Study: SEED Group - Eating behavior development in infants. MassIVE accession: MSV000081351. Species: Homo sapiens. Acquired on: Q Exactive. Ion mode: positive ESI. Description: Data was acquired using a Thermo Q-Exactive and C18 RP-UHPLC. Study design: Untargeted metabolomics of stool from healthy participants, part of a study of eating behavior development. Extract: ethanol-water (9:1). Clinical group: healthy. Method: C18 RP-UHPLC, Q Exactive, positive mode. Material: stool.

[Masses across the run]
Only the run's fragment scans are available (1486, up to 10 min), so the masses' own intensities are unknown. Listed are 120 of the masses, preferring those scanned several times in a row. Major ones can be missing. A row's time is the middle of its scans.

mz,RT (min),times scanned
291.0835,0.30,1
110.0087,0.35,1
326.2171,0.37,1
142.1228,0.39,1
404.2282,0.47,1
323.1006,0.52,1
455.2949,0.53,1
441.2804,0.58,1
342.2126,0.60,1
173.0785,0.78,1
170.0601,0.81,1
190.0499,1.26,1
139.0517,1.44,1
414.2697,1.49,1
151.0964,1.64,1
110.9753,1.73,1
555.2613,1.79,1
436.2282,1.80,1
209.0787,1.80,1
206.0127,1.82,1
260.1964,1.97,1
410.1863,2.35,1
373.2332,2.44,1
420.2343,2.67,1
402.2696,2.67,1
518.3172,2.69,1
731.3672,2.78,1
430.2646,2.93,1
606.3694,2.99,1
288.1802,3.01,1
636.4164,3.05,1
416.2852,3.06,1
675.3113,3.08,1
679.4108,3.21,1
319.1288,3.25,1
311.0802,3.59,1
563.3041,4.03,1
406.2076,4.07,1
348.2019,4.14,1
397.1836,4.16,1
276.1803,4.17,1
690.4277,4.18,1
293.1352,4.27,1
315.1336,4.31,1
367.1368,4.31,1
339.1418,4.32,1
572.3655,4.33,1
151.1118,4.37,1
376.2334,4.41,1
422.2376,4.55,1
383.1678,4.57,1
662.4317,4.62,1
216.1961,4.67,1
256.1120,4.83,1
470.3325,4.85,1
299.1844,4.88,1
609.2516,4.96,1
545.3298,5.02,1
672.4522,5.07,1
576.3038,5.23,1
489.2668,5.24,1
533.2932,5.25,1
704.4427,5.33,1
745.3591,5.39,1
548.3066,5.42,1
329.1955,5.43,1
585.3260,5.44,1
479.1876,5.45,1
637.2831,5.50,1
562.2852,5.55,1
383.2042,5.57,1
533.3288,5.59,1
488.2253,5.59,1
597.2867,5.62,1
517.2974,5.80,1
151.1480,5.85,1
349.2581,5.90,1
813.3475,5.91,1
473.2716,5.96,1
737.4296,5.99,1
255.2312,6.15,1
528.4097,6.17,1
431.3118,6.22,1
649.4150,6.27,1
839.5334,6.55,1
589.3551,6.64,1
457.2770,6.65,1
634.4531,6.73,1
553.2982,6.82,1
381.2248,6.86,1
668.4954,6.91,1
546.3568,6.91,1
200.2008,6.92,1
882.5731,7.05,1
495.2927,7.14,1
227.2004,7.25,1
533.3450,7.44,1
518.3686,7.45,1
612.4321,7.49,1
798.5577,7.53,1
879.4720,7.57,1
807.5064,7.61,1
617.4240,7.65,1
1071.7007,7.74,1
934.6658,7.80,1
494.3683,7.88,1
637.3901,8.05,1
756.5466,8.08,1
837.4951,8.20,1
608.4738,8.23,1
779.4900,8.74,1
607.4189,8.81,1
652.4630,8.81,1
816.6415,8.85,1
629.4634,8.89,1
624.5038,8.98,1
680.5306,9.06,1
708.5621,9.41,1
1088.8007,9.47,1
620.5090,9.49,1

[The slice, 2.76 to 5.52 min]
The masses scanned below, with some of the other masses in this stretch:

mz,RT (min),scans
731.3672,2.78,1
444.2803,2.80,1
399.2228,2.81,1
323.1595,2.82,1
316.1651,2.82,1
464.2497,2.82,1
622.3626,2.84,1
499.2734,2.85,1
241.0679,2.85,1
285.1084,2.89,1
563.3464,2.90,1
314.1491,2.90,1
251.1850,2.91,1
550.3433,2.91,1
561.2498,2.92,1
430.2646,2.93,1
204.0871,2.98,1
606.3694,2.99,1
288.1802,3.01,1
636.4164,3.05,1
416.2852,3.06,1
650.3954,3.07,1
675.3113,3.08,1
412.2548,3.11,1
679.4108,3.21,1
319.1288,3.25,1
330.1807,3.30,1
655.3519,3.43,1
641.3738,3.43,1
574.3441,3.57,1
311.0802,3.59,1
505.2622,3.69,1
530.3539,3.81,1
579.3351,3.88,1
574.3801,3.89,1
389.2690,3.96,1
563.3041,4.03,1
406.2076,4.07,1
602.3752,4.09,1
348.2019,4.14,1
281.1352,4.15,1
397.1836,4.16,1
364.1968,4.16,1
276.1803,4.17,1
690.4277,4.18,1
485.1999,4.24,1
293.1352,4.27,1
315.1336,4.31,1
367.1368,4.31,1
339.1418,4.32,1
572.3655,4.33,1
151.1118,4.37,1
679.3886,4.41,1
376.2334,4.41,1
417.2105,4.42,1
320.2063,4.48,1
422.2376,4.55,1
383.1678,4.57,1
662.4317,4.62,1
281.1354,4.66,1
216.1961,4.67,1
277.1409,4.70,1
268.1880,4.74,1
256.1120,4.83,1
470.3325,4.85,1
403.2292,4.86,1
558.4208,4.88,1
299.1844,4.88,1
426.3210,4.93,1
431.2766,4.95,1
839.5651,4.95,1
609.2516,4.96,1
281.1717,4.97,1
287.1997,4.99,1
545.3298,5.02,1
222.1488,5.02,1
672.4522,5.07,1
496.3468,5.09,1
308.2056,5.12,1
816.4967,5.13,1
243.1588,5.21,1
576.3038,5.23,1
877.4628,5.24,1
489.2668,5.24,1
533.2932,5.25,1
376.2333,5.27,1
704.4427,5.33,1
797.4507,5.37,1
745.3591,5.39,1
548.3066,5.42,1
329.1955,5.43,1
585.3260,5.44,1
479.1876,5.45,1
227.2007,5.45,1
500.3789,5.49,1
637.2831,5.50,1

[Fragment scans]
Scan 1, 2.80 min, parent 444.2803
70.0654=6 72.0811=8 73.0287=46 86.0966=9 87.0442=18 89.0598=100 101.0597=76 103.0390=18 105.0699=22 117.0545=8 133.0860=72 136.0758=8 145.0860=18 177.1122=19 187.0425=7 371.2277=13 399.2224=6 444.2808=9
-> Ion formula probably C19H42NO10+.
Peak formulas, by exact mass: 444.2808 = C19H42NO10+ precursor; 399.2224 = C17H35O10+ (C2H7N lost); 371.2277 = C16H35O9+ (C3H7NO lost); 177.1122 = C8H17O4+; 145.0860 = C7H13O3+; 117.0545 = C5H9O3+; 105.0699 = C8H9+; 103.0390 = C4H7O3+; 101.0597 = C5H9O2+; 89.0598 = C4H9O2+; 87.0442 = C4H7O2+; 73.0287 = C3H5O2+
Chance of each structure for C19H38O10 [M+NH4]+: CCOC(=O)CCOCCOCCOCCOCCOCCOCCOCCO (0.45); something else (0.55)

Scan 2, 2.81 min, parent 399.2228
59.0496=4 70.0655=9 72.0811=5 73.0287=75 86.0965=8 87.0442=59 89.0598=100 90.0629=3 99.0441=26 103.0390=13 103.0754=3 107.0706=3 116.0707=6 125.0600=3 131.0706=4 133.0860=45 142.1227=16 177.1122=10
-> C17H35O10+; most likely C17H34O10 as [M+H]+. No structure assigned. Likely class: Carboxylic acids and derivatives.
Peak formulas, by exact mass: 177.1122 = C8H17O4+; 103.0390 = C4H7O3+; 99.0441 = C5H7O2+; 89.0598 = C4H9O2+; 87.0442 = C4H7O2+; 73.0287 = C3H5O2+
Chance of each structure for C17H34O10 [M+H]+: O=C(O)CCOCCOCCOCCOCCOCCOCCOCCO (0.17); COC(=O)COCCOCCOCCOCCOCCOCCOCCO (0.13); O=COCCOCCOCCOCCOCCOCCOCCOCCO (in silico) (0.12); something else (0.58)

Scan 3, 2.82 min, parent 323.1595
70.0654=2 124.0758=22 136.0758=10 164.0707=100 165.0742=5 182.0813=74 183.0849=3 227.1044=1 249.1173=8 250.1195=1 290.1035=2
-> Ion formula probably C16H23N2O5+.
Peak formulas, by exact mass: 182.0813 = C9H12NO3+; 164.0707 = C9H10NO2+; 136.0758 = C8H10NO+; 124.0758 = C7H10NO+

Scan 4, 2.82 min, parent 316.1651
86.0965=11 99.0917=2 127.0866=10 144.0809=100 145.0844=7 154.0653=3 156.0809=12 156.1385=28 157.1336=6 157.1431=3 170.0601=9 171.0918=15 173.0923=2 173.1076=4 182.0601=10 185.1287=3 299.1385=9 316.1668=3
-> C17H22N3O3+; most likely C17H21N3O3 as [M+H]+. No structure assigned. Likely class: Carboxylic acids and derivatives.
Peak formulas, by exact mass: 316.1668 = C17H22N3O3+ precursor; 299.1385 = C17H19N2O3+ (NH3 lost); 182.0601 = C12H8NO+; 173.1076 = C11H13N2+; 171.0918 = C11H11N2+; 170.0601 = C11H8NO+; 157.1336 = C8H17N2O+; 156.1385 = C9H18NO+; 156.0809 = C11H10N+; 144.0809 = C10H10N+; 127.0866 = C6H11N2O+; 86.0965 = C5H12N+
Chance of each structure for C17H21N3O3 [M+H]+: CC(C)C(NC(=O)C1Cc2c([nH]c3ccccc23)CN1)C(=O)O (in silico) (0.20); CC(C)C(NC(=O)N1CCc2c([nH]c3ccccc23)C1)C(=O)O (0.04); something else (0.76)

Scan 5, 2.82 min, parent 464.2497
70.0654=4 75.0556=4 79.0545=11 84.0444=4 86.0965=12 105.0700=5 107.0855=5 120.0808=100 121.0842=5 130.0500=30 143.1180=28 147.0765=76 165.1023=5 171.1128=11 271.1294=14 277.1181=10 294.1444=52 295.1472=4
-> C22H34N5O6+; most likely C22H33N5O6 as [M+H]+. No structure assigned. Likely class: Polypeptides.
Peak formulas, by exact mass: 294.1444 = C14H20N3O4+; 277.1181 = C14H17N2O4+; 271.1294 = C12H19N2O5+; 171.1128 = C8H15N2O2+; 165.1023 = C9H13N2O+; 147.0765 = C5H11N2O3+; 143.1180 = C7H15N2O+; 130.0500 = C5H8NO3+; 120.0808 = C8H10N+; 107.0855 = C8H11+; 105.0700 = C8H9+; 86.0965 = C5H12N+; 79.0545 = C6H7+; 75.0556 = C2H7N2O+

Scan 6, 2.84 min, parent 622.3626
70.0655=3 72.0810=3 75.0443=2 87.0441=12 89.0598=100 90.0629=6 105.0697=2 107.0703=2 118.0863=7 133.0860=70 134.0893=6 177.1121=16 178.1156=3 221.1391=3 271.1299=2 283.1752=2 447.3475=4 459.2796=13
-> C26H56NO15+; most likely C26H52O15 as [M+NH4]+. No structure assigned.
Peak formulas, by exact mass: 459.2796 = C20H43O11+; 177.1121 = C8H17O4+; 89.0598 = C4H9O2+; 87.0441 = C4H7O2+
Chance of each structure for C26H52O15 [M+NH4]+: CC1OC(OCCOCCOCCOCCOCCOCCOCCOCCOCCOCCO)C(O)C(O)C1O (in silico) (0.08); O=C(CO)OCCOCCOCCOCCOCCOCCOCCOCCOCCOCCOCCOCCO (0.04); O=C(CCOCCOCCOCCOCCOCCOCCOCCOCCOCCOCCO)OCC(O)CO (in silico) (0.03); something else (0.85)

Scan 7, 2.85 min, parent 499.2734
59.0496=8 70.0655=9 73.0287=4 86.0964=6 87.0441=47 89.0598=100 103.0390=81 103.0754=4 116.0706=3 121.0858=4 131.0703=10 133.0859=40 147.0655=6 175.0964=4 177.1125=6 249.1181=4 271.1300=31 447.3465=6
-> C22H43O12+; most likely C22H42O12 as [M+H]+. No structure assigned.
Peak formulas, by exact mass: 177.1125 = C8H17O4+; 147.0655 = C6H11O4+; 131.0703 = C6H11O3+; 121.0858 = C5H13O3+; 103.0390 = C4H7O3+; 89.0598 = C4H9O2+; 87.0441 = C4H7O2+; 73.0287 = C3H5O2+; 59.0496 = C3H7O+
Chance of each structure for C22H42O12 [M+H]+: O=C1COCCOCCOCCOCCOCCOCCOCCOCCOCCOCCO1 (in silico) (0.15); CC(C)(C)OC(=O)COCCOCCOCCOCCOCCOCCOCCOCC(=O)O (0.07); something else (0.78)

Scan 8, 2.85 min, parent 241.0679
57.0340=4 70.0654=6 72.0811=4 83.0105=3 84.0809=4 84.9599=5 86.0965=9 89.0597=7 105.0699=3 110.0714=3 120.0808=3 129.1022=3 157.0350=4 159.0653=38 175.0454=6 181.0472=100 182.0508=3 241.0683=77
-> Likely triacetin, CC(=O)OCC(COC(C)=O)OC(C)=O (C9H14O6, [M+Na]+). Likely class: Glycerolipids.
Peak formulas, by exact mass: 241.0683 = C9H14NaO6+ precursor; 181.0472 = C7H10NaO4+ (C2H4O2 lost); 159.0653 = C7H11O4+ (C2H3NaO2 lost); 89.0597 = C4H9O2+; 57.0340 = C3H5O+
Chance of each structure for C9H14O6 [M+Na]+: triacetin, CC(=O)OCC(COC(C)=O)OC(C)=O (0.89); something else (0.11)

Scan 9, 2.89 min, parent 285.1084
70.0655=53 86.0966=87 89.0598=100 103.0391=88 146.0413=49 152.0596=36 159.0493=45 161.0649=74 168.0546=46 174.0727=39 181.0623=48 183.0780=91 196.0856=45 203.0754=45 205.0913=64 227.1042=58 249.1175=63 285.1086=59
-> Fragments with one fitting formula: 103.0391 C4H7O3+, 89.0598 C4H9O2+, 86.0966 C5H12N+, 70.0655 C4H8N+. No confident formula. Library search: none.

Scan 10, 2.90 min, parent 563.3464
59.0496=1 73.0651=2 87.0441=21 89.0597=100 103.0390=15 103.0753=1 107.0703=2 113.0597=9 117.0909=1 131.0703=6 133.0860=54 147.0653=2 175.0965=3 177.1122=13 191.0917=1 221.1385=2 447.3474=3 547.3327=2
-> C24H52NO13+; most likely C24H48O13 as [M+NH4]+. No structure assigned. What was isolated is the M+1 isotope of that ion.

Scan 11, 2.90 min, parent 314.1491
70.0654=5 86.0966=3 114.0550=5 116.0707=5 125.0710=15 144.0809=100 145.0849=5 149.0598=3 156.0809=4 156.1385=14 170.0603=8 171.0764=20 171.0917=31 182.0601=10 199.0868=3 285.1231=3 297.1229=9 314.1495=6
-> C17H20N3O3+; most likely C17H19N3O3 as [M+H]+. No structure assigned.
Peak formulas, by exact mass: 314.1495 = C17H20N3O3+ precursor; 297.1229 = C17H17N2O3+ (NH3 lost); 182.0601 = C12H8NO+; 171.0917 = C11H11N2+; 171.0764 = C7H11N2O3+; 170.0603 = C11H8NO+; 144.0809 = C10H10N+; 125.0710 = C6H9N2O+; 116.0707 = C5H10NO2+; 114.0550 = C5H8NO2+; 70.0654 = C4H8N+
Chance of each structure for C17H19N3O3 [M+H]+: O=C(O)C1CCCN1C(=O)C1Cc2c([nH]c3ccccc23)CN1 (in silico) (0.19); something else (0.81)

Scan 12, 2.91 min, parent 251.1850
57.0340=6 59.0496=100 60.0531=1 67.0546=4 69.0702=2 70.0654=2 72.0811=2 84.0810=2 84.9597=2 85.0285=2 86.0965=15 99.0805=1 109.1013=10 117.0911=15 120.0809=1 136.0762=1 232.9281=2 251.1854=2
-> Fragments with one fitting formula: 86.0965 C5H12N+, 59.0496 C3H7O+. No confident formula. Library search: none.

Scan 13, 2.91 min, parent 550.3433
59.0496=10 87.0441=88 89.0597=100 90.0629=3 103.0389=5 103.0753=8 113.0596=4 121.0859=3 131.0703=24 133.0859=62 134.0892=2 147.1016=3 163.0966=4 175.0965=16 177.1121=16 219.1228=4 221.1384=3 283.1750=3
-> C23H52NO13+; most likely C23H48O13 as [M+NH4]+. No structure assigned.
Peak formulas, by exact mass: 177.1121 = C8H17O4+; 175.0965 = C8H15O4+; 131.0703 = C6H11O3+; 113.0596 = C6H9O2+; 103.0753 = C5H11O2+; 103.0389 = C4H7O3+; 89.0597 = C4H9O2+; 87.0441 = C4H7O2+; 59.0496 = C3H7O+

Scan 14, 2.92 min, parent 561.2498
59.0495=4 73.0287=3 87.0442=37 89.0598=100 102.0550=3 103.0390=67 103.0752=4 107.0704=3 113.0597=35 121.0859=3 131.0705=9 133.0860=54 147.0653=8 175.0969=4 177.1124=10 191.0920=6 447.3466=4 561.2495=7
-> Fragments with one fitting formula: 131.0705 C6H11O3+, 103.0390 C4H7O3+, 89.0598 C4H9O2+, 87.0442 C4H7O2+. Candidate ion formulas, none certain: C21H41N2O15+ 0.37. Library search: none.

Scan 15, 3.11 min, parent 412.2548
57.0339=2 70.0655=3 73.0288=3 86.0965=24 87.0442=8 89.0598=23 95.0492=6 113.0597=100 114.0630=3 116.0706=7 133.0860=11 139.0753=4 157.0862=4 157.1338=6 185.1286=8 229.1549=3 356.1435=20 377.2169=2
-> Composition C18H38NO9+; not identified further.
Peak formulas, by exact mass: 157.0862 = C8H13O3+; 113.0597 = C6H9O2+; 95.0492 = C6H7O+; 89.0598 = C4H9O2+; 87.0442 = C4H7O2+

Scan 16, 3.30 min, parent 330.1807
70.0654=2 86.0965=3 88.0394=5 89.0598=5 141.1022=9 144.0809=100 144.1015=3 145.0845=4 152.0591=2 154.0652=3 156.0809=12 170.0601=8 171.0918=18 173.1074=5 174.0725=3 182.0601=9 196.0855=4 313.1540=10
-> C18H24N3O3+; most likely C18H23N3O3 as [M+H]+. No structure assigned. Likely class: Carboxylic acids and derivatives.
Peak formulas, by exact mass: 313.1540 = C18H21N2O3+ (NH3 lost); 182.0601 = C12H8NO+; 173.1074 = C11H13N2+; 171.0918 = C11H11N2+; 170.0601 = C11H8NO+; 156.0809 = C11H10N+; 144.0809 = C10H10N+; 141.1022 = C7H13N2O+; 88.0394 = C3H6NO2+
Chance of each structure for C18H23N3O3 [M+H]+: CC(C)CC(NC(=O)C1Cc2c([nH]c3ccccc23)CN1)C(=O)O (in silico) (0.10); CCC(C)C(NC(=O)C1Cc2c([nH]c3ccccc23)CN1)C(=O)O (in silico) (0.03); something else (0.87)

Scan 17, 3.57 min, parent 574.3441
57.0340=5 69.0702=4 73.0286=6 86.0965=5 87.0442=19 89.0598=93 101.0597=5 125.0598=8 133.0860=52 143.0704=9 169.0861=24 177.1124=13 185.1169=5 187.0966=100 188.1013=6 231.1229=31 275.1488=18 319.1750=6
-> C25H52NO13+; most likely C25H48O13 as [M+NH4]+. No structure assigned.
Peak formulas, by exact mass: 275.1488 = C13H23O6+; 231.1229 = C11H19O5+; 187.0966 = C9H15O4+; 185.1169 = C10H17O3+; 177.1124 = C8H17O4+; 169.0861 = C9H13O3+; 143.0704 = C7H11O3+; 125.0598 = C7H9O2+; 101.0597 = C5H9O2+; 89.0598 = C4H9O2+; 87.0442 = C4H7O2+; 73.0286 = C3H5O2+; 69.0702 = C5H9+; 57.0340 = C3H5O+
Chance of each structure for C25H48O13 [M+NH4]+: O=C(O)CCCCCC(=O)OCCOCCOCCOCCOCCOCCOCCOCCOCCO (in silico) (0.19); something else (0.81)

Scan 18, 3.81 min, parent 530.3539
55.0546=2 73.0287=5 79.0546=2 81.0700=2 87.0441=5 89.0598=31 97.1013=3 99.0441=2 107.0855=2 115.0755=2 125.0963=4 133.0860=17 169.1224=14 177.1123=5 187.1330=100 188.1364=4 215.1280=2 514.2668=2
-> C24H52NO11+; most likely C24H48O11 as [M+NH4]+. No structure assigned. Likely class: Fatty Acyls.
Peak formulas, by exact mass: 187.1330 = C10H19O3+; 177.1123 = C8H17O4+; 169.1224 = C10H17O2+; 89.0598 = C4H9O2+; 87.0441 = C4H7O2+; 73.0287 = C3H5O2+
Chance of each structure for C24H48O11 [M+NH4]+: O=C(CCCCCCCO)OCCOCCOCCOCCOCCOCCOCCOCCO (in silico) (0.20); something else (0.80)

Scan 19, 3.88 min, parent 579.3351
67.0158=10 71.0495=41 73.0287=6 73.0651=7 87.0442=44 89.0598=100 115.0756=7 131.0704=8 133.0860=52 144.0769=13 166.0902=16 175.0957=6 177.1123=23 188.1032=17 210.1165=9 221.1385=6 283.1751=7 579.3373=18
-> C26H52NaO12+; most likely C26H52O12 as [M+Na]+. No structure assigned. Likely class: Fatty Acyls. Another ion of the same compound would help confirm this.
Peak formulas, by exact mass: 579.3373 = C26H52NaO12+ precursor; 283.1751 = C12H27O7+; 221.1385 = C10H21O5+; 177.1123 = C8H17O4+; 175.0957 = C8H15O4+; 131.0704 = C6H11O3+; 115.0756 = C6H11O2+; 89.0598 = C4H9O2+; 87.0442 = C4H7O2+; 73.0651 = C4H9O+; 73.0287 = C3H5O2+; 71.0495 = C4H7O+; 67.0158 = C2H4NaO+

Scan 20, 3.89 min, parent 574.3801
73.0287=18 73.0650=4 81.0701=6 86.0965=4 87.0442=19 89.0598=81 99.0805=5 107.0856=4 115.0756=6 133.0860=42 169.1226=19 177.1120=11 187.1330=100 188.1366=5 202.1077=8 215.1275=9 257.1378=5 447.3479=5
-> Comes out with scan 19, and together they fit one molecule, C26H52O12, as [M+Na]+ there and [M+NH4]+ here. So this ion is probably C26H56NO12+.
Peak formulas, by exact mass: 257.1378 = C13H21O5+; 215.1275 = C11H19O4+; 202.1077 = C9H16NO4+; 187.1330 = C10H19O3+; 177.1120 = C8H17O4+; 169.1226 = C10H17O2+; 115.0756 = C6H11O2+; 107.0856 = C8H11+; 99.0805 = C6H11O+; 89.0598 = C4H9O2+; 87.0442 = C4H7O2+; 81.0701 = C6H9+; 73.0287 = C3H5O2+
Chance of each structure for C26H52O12 [M+NH4]+: O=C(CCCCCCCO)OCCOCCOCCOCCOCCOCCOCCOCCOCCO (in silico) (0.16); CCCCCC(O)CC(=O)OCCOCCOCCOCCOCCOCCOCCOCCOCCO (in silico) (0.03); something else (0.81)

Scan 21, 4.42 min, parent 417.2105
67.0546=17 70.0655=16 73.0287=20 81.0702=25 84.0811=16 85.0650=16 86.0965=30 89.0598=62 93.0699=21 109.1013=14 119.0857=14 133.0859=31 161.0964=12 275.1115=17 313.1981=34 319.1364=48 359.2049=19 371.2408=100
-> Fragments with one fitting formula: 119.0857 C9H11+, 109.1013 C8H13+, 93.0699 C7H9+, 89.0598 C4H9O2+, 86.0965 C5H12N+, 85.0650 C5H9O+, 84.0811 C5H10N+, 81.0702 C6H9+, 73.0287 C3H5O2+, 70.0655 C4H8N+, 67.0546 C5H7+. No confident formula. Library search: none.

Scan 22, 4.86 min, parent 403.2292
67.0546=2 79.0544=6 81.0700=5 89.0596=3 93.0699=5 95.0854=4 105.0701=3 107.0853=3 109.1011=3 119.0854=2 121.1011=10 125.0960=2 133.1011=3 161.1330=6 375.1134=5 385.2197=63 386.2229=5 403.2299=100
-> Ion formula probably C18H36NaO8+.
Peak formulas, by exact mass: 403.2299 = C18H36NaO8+ precursor; 385.2197 = C18H34NaO7+ (H2O lost); 161.1330 = C12H17+; 121.1011 = C9H13+; 109.1011 = C8H13+; 107.0853 = C8H11+; 105.0701 = C8H9+; 95.0854 = C7H11+; 93.0699 = C7H9+; 89.0596 = C4H9O2+; 81.0700 = C6H9+; 79.0544 = C6H7+

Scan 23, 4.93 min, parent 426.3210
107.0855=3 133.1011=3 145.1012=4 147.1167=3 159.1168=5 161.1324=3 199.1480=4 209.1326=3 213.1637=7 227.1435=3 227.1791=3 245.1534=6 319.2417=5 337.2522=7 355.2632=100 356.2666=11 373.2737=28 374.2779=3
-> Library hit: cholic acid; C24H40O5; [M+NH4]+; CC(CCC(=O)O)C1CCC2C3C(O)CC4CC(O)CCC4(C)C3CC(O)C12C. Belongs to Steroids and steroid derivatives.
Peak formulas, by exact mass: 373.2737 = C24H37O3+ (2 H2O + NH3 lost); 355.2632 = C24H35O2+; 337.2522 = C24H33O+; 227.1791 = C17H23+; 227.1435 = C16H19O+; 213.1637 = C16H21+; 209.1326 = C16H17+; 199.1480 = C15H19+; 161.1324 = C12H17+; 159.1168 = C12H15+; 147.1167 = C11H15+; 145.1012 = C11H13+; 107.0855 = C8H11+

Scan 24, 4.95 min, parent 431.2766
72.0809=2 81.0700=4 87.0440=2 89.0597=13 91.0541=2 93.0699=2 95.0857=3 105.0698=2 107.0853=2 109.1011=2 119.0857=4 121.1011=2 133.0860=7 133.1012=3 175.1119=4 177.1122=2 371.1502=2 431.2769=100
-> Appears at about the same time as scan 23, and together they fit one molecule, C24H40O5, as [M+NH4]+ there and [M+Na]+ here. So this ion is probably C24H40NaO5+.
Peak formulas, by exact mass: 431.2769 = C24H40NaO5+ precursor; 175.1119 = C12H15O+; 121.1011 = C9H13+; 119.0857 = C9H11+; 109.1011 = C8H13+; 107.0853 = C8H11+; 105.0698 = C8H9+; 95.0857 = C7H11+; 93.0699 = C7H9+; 91.0541 = C7H7+; 87.0440 = C4H7O2+; 81.0700 = C6H9+

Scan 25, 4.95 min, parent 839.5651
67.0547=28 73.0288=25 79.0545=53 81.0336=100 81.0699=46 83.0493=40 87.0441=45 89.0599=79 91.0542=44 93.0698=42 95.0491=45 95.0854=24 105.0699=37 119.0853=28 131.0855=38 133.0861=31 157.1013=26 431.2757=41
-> Comes out with scan 23, and together they fit one molecule, C24H40O5, as [M+NH4]+ there and [2M+Na]+ here. That would make the ion C48H80NaO10+.
Peak formulas, by exact mass: 157.1013 = C12H13+; 131.0855 = C10H11+; 119.0853 = C9H11+; 105.0699 = C8H9+; 95.0854 = C7H11+; 95.0491 = C6H7O+; 93.0698 = C7H9+; 91.0542 = C7H7+; 87.0441 = C4H7O2+; 83.0493 = C5H7O+; 81.0699 = C6H9+; 81.0336 = C5H5O+; 79.0545 = C6H7+; 73.0288 = C3H5O2+; 67.0547 = C5H7+

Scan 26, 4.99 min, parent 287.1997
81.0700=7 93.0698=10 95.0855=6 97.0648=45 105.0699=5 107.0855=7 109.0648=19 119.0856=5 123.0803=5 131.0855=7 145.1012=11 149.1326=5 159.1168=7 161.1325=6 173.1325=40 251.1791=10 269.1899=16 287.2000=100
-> C19H27O2+; most likely C19H26O2 as [M+H]+. No structure assigned. Likely class: Steroids and steroid derivatives.
Peak formulas, by exact mass: 287.2000 = C19H27O2+ precursor; 269.1899 = C19H25O+ (H2O lost); 251.1791 = C19H23+ (2 H2O lost); 173.1325 = C13H17+; 161.1325 = C12H17+; 159.1168 = C12H15+; 149.1326 = C11H17+; 145.1012 = C11H13+; 131.0855 = C10H11+; 123.0803 = C8H11O+; 119.0856 = C9H11+; 109.0648 = C7H9O+; 107.0855 = C8H11+; 105.0699 = C8H9+; 97.0648 = C6H9O+; 95.0855 = C7H11+; 93.0698 = C7H9+; 81.0700 = C6H9+
Chance of each structure for C19H26O2 [M+H]+: CC12CCC3C(CCC4=CC(=O)CCC43C)C1=CCC2O (0.45); CC1CC2=CC(=O)CCC2C2CCC3(C)C(=O)CCC3C12 (0.05); CC1CC2C(CCC3(C)C(=O)CCC23)C2CCC(=O)C=C12 (0.04); something else (0.46)

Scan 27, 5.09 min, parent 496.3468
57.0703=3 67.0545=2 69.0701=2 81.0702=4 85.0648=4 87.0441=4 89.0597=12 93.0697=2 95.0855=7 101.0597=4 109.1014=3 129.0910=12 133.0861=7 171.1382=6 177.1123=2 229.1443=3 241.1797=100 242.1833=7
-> C24H50NO9+; most likely C24H46O9 as [M+NH4]+. No structure assigned.
Peak formulas, by exact mass: 241.1797 = C14H25O3+; 171.1382 = C10H19O2+; 129.0910 = C7H13O2+; 101.0597 = C5H9O2+; 95.0855 = C7H11+; 89.0597 = C4H9O2+; 85.0648 = C5H9O+

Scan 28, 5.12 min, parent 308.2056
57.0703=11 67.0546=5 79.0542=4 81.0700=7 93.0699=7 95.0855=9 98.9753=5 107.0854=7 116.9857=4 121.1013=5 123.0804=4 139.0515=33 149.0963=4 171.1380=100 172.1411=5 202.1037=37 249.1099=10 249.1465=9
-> C14H30NO6+; most likely C14H26O6 as [M+NH4]+. No structure assigned.
Peak formulas, by exact mass: 171.1380 = C10H19O2+; 149.0963 = C10H13O+; 121.1013 = C9H13+; 107.0854 = C8H11+; 95.0855 = C7H11+; 93.0699 = C7H9+; 81.0700 = C6H9+; 79.0542 = C6H7+; 67.0546 = C5H7+; 57.0703 = C4H9+
Chance of each structure for C14H26O6 [M+NH4]+: 2-[2-(2-octanoyloxyethoxy)ethoxy]acetic acid, CCCCCCCC(=O)OCCOCCOCC(=O)O (0.49); something else (0.51)

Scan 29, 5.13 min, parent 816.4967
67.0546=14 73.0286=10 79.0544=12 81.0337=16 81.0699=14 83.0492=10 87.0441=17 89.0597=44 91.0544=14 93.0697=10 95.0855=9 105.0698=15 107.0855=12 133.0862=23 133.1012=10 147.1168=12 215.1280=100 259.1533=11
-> Fragments with one fitting formula: 147.1168 C11H15+, 107.0855 C8H11+, 105.0698 C8H9+, 95.0855 C7H11+, 93.0697 C7H9+, 91.0544 C7H7+, 89.0597 C4H9O2+, 87.0441 C4H7O2+, 81.0699 C6H9+, 81.0337 C5H5O+, 79.0544 C6H7+, 73.0286 C3H5O2+, 67.0546 C5H7+. No confident formula. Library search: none.

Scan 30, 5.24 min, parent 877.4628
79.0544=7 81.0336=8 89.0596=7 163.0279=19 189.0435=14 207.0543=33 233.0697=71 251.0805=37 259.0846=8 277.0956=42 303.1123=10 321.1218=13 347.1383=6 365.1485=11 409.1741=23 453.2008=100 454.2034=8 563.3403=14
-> Fragments with one fitting formula: 89.0596 C4H9O2+, 79.0544 C6H7+. No confident formula. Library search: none.

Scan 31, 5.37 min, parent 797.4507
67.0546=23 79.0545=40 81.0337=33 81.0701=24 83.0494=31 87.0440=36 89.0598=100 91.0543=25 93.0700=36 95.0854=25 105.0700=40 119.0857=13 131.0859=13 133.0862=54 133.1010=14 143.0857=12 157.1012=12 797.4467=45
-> C36H70NaO17+; most likely C36H70O17 as [M+Na]+. No structure assigned. Likely class: Carboxylic acids and derivatives. Another ion of the same compound would help confirm this.
Peak formulas, by exact mass: 797.4467 = C36H70NaO17+ precursor; 157.1012 = C12H13+; 143.0857 = C11H11+; 131.0859 = C10H11+; 119.0857 = C9H11+; 105.0700 = C8H9+; 95.0854 = C7H11+; 93.0700 = C7H9+; 91.0543 = C7H7+; 89.0598 = C4H9O2+; 87.0440 = C4H7O2+; 83.0494 = C5H7O+; 81.0701 = C6H9+; 81.0337 = C5H5O+; 79.0545 = C6H7+; 67.0546 = C5H7+

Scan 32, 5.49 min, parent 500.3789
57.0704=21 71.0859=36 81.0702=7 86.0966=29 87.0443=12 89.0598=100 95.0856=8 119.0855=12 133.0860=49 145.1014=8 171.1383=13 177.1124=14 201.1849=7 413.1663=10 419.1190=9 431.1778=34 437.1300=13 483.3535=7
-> Composition C24H54NO9+; not identified further.
Peak formulas, by exact mass: 483.3535 = C24H51O9+ (NH3 lost); 201.1849 = C12H25O2+; 177.1124 = C8H17O4+; 171.1383 = C10H19O2+; 145.1014 = C11H13+; 119.0855 = C9H11+; 95.0856 = C7H11+; 89.0598 = C4H9O2+; 87.0443 = C4H7O2+; 81.0702 = C6H9+; 71.0859 = C5H11+; 57.0704 = C4H9+

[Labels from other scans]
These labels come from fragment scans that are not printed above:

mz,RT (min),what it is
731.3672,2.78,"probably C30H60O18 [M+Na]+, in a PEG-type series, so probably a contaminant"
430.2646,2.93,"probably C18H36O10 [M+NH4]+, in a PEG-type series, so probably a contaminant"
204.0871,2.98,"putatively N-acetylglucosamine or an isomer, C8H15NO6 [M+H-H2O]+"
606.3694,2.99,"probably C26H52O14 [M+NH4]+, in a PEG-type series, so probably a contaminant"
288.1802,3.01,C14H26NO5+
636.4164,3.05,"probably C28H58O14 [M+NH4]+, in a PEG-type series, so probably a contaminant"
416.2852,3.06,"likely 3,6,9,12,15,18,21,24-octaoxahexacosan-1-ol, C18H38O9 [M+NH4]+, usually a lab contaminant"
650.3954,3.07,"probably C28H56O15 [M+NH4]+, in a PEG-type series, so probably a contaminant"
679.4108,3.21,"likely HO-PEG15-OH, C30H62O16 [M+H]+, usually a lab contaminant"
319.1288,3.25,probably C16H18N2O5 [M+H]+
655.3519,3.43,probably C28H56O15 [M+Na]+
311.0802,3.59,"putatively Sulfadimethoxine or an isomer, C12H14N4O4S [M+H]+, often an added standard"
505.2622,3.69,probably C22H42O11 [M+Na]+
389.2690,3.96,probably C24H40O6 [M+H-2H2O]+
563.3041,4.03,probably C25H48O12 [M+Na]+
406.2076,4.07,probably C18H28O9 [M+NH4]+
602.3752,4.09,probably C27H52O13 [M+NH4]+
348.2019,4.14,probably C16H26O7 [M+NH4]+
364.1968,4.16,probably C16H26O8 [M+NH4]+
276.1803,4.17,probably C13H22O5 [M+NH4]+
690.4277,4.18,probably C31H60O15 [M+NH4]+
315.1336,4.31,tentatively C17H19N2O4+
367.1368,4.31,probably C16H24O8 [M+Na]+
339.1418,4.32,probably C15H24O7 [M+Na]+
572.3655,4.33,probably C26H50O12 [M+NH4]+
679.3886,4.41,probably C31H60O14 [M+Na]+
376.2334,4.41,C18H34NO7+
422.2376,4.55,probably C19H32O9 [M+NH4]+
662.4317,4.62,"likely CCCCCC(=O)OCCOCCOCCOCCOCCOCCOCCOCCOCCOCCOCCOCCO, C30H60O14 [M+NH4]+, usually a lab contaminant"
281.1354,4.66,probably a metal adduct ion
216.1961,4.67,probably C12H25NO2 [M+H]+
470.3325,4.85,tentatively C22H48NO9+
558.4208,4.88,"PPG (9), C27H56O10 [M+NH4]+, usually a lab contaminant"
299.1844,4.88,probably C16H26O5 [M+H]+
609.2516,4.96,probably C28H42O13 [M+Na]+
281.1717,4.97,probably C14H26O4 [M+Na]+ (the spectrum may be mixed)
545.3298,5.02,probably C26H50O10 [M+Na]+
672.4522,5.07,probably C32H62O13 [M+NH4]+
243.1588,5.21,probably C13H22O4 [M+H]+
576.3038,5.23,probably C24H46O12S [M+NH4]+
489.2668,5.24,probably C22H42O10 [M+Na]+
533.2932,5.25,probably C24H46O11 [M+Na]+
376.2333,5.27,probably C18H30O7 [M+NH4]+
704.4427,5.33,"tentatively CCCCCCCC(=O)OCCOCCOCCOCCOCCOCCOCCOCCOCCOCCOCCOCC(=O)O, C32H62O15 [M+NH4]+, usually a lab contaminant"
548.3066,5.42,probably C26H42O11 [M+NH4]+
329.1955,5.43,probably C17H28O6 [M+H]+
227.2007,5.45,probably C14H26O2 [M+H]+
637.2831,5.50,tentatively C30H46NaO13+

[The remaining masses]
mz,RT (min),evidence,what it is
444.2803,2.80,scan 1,tentatively C19H42NO10+
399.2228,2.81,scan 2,probably C17H34O10 [M+H]+
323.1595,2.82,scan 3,tentatively C16H23N2O5+
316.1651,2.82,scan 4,probably C17H21N3O3 [M+H]+
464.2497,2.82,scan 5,probably C22H33N5O6 [M+H]+
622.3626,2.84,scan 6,probably C26H52O15 [M+NH4]+
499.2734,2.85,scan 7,probably C22H42O12 [M+H]+
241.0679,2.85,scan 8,"likely triacetin, C9H14O6 [M+Na]+"
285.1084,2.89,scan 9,unknown
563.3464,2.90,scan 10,perhaps an isotope peak of C24H52NO13+
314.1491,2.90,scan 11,probably C17H19N3O3 [M+H]+
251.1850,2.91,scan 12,unknown
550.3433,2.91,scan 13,"probably C23H48O13 [M+NH4]+, in a PEG-type series, so probably a contaminant"
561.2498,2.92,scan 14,unknown
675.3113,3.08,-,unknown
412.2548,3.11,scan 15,C18H38NO9+
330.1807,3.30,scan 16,probably C18H23N3O3 [M+H]+
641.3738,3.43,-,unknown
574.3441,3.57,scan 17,probably C25H48O13 [M+NH4]+
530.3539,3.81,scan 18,probably C24H48O11 [M+NH4]+
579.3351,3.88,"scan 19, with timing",probably [M+Na]+ of the molecule that gives 574.3801 (C26H52O12)
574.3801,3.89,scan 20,probably C26H52O12 [M+NH4]+
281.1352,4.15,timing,probably [M+Na]+ of the molecule that gives 276.1803 (C13H22O5)
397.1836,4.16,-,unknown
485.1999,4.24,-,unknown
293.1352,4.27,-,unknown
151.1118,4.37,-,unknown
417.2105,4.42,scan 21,unknown
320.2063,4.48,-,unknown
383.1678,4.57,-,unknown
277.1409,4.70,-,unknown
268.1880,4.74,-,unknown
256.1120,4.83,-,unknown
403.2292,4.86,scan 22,tentatively C18H36NaO8+
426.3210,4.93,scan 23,"putatively cholic acid, C24H40O5 [M+NH4]+"
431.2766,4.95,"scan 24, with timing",probably [M+Na]+ of the molecule that gives 426.3210 (putatively cholic acid)
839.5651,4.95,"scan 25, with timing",probably [2M+Na]+ of the molecule that gives 426.3210 (putatively cholic acid)
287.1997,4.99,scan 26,probably C19H26O2 [M+H]+
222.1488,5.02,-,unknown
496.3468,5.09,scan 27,probably C24H46O9 [M+NH4]+
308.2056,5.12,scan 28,probably C14H26O6 [M+NH4]+
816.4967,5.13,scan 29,unknown
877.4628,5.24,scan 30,unknown
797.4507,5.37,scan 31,probably C36H70O17 [M+Na]+
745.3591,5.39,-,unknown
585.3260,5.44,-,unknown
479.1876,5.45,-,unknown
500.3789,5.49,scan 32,C24H54NO9+

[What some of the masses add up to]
- At 3.89 min, 2 masses probably come from one molecule, C26H52O12: 574.3801 [M+NH4]+ and 579.3351 [M+Na]+.
- At 4.17 min, 2 masses probably come from one molecule, C13H22O5: 276.1803 [M+NH4]+ and 281.1352 [M+Na]+.
- At 4.93 min, 3 masses probably come from one molecule, putatively cholic acid (C24H40O5): 426.3210 [M+NH4]+, 431.2766 [M+Na]+ and 839.5651 [2M+Na]+.